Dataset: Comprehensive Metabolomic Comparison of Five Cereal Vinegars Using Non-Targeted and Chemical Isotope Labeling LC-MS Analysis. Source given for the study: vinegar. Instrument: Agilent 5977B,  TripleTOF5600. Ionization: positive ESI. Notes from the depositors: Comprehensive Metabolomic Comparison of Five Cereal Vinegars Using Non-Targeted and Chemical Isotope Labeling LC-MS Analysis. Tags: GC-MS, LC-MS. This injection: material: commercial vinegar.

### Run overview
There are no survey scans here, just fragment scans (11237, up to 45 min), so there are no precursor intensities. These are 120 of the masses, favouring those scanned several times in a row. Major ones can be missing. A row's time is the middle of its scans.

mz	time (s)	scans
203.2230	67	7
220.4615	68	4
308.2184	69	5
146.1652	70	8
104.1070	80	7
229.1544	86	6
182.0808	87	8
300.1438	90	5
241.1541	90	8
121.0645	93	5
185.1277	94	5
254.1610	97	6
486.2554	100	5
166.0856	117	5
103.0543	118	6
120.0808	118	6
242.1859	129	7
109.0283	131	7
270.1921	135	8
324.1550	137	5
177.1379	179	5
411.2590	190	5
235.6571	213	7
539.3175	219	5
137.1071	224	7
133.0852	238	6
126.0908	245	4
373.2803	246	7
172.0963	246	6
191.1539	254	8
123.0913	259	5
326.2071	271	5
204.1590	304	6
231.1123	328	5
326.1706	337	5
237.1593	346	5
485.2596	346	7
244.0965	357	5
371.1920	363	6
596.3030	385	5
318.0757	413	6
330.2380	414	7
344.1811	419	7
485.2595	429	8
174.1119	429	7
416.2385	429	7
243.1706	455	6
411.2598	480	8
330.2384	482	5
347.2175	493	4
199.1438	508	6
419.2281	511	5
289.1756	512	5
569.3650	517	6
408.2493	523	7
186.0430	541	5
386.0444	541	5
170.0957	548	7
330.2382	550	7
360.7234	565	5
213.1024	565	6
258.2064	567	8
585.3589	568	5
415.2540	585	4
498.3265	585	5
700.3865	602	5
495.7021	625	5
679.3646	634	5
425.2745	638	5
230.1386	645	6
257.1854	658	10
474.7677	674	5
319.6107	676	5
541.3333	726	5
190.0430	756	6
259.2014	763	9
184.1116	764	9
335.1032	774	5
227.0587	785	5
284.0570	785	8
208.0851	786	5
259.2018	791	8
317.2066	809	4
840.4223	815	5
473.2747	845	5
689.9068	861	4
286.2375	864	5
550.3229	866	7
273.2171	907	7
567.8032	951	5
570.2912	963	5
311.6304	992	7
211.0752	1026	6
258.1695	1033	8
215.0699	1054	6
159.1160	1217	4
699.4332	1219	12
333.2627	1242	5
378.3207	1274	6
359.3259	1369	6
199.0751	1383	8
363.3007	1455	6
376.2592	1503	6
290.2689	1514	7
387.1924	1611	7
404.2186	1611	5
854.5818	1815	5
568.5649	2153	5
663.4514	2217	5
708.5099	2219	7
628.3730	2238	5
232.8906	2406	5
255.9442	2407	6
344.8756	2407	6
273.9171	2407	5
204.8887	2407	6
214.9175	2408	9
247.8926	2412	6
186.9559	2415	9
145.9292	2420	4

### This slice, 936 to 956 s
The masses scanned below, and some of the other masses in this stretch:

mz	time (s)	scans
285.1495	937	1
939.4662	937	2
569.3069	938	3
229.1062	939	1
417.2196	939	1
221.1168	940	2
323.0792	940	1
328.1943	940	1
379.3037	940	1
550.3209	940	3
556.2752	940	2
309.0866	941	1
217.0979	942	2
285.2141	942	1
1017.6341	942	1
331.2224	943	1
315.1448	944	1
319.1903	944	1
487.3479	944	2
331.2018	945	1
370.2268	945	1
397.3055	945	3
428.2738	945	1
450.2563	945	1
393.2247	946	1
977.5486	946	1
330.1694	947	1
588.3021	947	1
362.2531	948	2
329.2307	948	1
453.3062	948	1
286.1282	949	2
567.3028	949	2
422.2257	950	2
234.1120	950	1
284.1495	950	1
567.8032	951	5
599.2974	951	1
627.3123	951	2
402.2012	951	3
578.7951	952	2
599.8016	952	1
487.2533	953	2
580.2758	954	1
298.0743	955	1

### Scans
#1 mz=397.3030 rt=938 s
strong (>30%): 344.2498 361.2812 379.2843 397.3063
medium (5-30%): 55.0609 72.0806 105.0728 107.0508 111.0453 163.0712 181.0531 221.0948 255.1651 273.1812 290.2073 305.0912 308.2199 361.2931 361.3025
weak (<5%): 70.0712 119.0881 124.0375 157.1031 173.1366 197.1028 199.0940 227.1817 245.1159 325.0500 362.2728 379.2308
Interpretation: Ion formula probably C22H41N2O4+. A better scan would help confirm this.

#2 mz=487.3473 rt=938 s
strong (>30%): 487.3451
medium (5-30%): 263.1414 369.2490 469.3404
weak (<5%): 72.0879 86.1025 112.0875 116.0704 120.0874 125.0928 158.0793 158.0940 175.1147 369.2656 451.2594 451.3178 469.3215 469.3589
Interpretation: Neutral losses: H2O to 469.3404. Low-mass fragments fit 116.0704 C5H10NO2+. Tentative formulas, best first: C24H47N4O6+, score 0.15.

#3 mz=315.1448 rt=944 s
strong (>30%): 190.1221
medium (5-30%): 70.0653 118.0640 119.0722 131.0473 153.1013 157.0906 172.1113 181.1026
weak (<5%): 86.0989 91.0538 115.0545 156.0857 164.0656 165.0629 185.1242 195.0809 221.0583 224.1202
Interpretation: Tentative formulas, best first: C16H19N4O3+, score 0.51. If right, neutral C16H18N4O3, [M+H]+. If C16H19N4O3+: peaks explained: 190.1221 C12H16NO+, 181.1026 C14H13+, 172.1113 C12H14N+, 70.0653 C4H8N+.

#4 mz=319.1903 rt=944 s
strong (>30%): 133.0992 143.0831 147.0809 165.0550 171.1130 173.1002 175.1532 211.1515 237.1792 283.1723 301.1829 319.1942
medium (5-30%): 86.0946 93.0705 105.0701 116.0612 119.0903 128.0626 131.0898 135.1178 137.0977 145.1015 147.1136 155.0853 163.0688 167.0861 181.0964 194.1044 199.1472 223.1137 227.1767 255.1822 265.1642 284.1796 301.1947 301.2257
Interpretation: Low-mass fragments fit 155.0853 C12H11+, 145.1015 C11H13+, 135.1178 C10H15+, 105.0701 C8H9+, 93.0705 C7H9+.

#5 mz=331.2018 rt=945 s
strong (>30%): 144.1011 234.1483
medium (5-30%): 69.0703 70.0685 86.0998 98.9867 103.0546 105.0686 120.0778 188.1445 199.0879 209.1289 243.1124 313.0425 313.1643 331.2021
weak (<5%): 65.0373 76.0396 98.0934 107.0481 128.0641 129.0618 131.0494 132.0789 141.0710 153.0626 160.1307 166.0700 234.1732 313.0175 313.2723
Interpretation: Low-mass fragments fit 103.0546 C8H7+, 69.0703 C5H9+. Tentative formulas, best first: C19H27N2O3+, score 0.25.

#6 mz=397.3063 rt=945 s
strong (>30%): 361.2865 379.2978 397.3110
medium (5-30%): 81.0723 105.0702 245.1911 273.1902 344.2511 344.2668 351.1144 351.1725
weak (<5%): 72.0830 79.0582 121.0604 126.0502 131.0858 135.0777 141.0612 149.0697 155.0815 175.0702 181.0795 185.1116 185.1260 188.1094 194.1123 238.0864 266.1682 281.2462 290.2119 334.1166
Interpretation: Neutral losses: H2O to 379.2978, 2 H2O to 361.2865. Tentative formulas, best first: C22H41N2O4+, score 0.56. If right, neutral C22H40N2O4, [M+H]+. If C22H41N2O4+: assigned product ions: 379.2978 C22H39N2O3+, 361.2865 C22H37N2O2+, 105.0702 C8H9+.

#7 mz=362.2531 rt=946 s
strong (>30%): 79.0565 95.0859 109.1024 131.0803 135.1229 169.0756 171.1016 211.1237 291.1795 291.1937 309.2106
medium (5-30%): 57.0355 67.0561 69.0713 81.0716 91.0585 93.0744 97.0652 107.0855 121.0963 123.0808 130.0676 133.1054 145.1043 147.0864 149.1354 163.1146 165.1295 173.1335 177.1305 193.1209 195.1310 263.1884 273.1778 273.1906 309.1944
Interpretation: Ion formula probably C18H36NO6+. Some main peaks are unassigned, so the spectrum may be mixed.

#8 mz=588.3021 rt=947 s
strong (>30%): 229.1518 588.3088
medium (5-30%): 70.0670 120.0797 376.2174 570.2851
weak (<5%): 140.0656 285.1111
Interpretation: No confident match or formula.

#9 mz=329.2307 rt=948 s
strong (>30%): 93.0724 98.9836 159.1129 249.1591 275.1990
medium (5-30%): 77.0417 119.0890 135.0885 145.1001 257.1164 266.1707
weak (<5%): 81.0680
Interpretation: Ion formula probably C18H33O5+. The call may need more than this one scan. Some main peaks are unassigned, so the spectrum may be mixed.

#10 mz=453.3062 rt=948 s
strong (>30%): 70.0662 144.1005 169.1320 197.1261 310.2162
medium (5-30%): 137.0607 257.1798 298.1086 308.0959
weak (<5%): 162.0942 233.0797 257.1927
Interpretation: C23H41N4O5+; most likely C23H40N4O5 as [M+H]+. No structure assigned.
Annotated peaks: 70.0662 = C4H8N+ | 137.0607 = C8H9O2+ | 197.1261 = C5H17N4O4+ | 310.2162 = C21H28NO+

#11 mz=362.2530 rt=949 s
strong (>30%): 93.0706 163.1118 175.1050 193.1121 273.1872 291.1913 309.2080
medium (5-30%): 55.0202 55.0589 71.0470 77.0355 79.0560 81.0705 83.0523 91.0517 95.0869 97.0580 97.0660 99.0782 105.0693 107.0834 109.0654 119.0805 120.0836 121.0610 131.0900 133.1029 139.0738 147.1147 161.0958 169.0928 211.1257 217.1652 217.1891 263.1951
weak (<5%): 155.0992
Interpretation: Ion formula probably C18H36NO6+. The call may need more than this one scan. Some main peaks are unassigned, so the spectrum may be mixed.

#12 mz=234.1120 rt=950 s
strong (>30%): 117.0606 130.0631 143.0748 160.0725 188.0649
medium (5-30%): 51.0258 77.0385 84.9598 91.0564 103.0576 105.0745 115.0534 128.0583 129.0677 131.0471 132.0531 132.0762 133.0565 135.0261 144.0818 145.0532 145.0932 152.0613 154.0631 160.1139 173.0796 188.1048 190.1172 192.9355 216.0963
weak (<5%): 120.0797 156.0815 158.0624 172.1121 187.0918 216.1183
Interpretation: C13H16NO3+; most likely C13H15NO3 as [M+H]+. No structure assigned. Some main peaks are unassigned, so the spectrum may be mixed.

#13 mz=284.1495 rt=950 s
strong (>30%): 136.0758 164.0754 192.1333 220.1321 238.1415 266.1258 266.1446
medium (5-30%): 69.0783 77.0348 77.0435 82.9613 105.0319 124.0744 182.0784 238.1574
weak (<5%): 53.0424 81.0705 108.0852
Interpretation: Ion formula probably C14H22NO5+.

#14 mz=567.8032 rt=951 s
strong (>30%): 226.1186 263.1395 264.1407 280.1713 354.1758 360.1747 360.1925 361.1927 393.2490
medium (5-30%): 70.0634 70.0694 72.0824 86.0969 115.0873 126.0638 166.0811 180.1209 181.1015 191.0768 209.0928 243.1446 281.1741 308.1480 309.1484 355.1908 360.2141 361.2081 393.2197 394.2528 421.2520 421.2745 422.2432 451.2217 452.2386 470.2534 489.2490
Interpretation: Low-mass fragments fit 115.0873 C5H11N2O+, 86.0969 C5H12N+.

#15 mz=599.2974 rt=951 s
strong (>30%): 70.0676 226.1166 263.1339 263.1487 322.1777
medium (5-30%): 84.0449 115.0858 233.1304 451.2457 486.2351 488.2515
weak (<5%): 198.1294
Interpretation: Low-mass fragments fit 115.0858 C5H11N2O+, 84.0449 C4H6NO+.

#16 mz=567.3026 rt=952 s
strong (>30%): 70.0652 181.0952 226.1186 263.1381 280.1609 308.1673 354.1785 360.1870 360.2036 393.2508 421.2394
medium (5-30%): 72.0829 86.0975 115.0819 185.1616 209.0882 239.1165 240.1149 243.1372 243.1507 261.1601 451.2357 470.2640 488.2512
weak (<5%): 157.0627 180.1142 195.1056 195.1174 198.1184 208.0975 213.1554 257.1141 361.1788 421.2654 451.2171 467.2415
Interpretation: Low-mass fragments fit 86.0975 C5H12N+, 70.0652 C4H8N+.

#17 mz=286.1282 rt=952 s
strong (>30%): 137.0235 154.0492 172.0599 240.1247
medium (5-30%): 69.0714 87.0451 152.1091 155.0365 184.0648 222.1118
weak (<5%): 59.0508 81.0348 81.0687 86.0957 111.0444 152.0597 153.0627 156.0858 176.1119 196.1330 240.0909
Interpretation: C13H20NO6+; most likely C13H19NO6 as [M+H]+. No structure assigned. Likely class: Carboxylic acids and derivatives.
Annotated peaks: 87.0451 = C4H7O2+ | 111.0444 = C6H7O2+ | 137.0235 = C7H5O3+ | 154.0492 = C7H8NO3+ | 172.0599 = C7H10NO4+ | 222.1118 = C12H16NO3+ (loss of CH2O2 + H2O) | 240.1247 = C12H18NO4+ (loss of CH2O2)

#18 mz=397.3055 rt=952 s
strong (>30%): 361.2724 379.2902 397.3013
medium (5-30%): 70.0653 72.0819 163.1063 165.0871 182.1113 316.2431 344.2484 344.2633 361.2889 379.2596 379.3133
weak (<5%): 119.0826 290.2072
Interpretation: Low-mass fragments fit 72.0819 C4H10N+, 70.0653 C4H8N+.

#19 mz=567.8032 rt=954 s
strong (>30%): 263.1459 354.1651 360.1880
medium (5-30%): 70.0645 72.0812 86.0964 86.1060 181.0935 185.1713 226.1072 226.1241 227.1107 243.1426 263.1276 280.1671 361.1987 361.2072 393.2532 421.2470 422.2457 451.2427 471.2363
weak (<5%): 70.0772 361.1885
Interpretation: Low-mass fragments fit 86.0964 C5H12N+, 72.0812 C4H10N+, 70.0645 C4H8N+.

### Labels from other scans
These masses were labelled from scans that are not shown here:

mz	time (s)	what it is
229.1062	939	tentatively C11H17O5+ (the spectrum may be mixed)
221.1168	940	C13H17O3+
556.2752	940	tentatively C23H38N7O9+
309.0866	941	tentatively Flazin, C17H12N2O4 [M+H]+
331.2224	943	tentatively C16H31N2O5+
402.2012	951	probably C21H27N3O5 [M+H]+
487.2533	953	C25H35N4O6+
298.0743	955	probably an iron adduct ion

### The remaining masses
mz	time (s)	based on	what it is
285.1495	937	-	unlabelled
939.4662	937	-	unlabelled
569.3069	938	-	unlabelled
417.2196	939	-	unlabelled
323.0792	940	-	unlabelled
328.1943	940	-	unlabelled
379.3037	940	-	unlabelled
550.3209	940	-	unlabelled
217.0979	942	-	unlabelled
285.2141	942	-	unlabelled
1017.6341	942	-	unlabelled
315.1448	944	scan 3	unlabelled
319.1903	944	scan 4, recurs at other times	unlabelled (perhaps background, or a peak's tail)
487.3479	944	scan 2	unlabelled
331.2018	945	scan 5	unlabelled
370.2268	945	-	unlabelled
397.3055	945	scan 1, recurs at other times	tentatively C22H41N2O4+ (perhaps background, or a peak's tail)
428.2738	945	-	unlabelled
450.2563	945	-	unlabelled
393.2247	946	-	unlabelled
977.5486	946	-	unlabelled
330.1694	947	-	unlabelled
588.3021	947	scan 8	unlabelled
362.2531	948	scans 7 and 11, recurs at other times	tentatively C18H36NO6+ (the spectrum may be mixed) (perhaps background, or a peak's tail)
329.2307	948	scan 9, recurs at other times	tentatively C18H33O5+ (the spectrum may be mixed) (perhaps background, or a peak's tail)
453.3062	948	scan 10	probably C23H40N4O5 [M+H]+
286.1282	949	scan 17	probably C13H19NO6 [M+H]+
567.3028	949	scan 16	unlabelled
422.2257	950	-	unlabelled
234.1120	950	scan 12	probably C13H15NO3 [M+H]+ (the spectrum may be mixed)
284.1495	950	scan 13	tentatively C14H22NO5+
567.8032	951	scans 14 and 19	unlabelled
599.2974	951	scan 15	unlabelled
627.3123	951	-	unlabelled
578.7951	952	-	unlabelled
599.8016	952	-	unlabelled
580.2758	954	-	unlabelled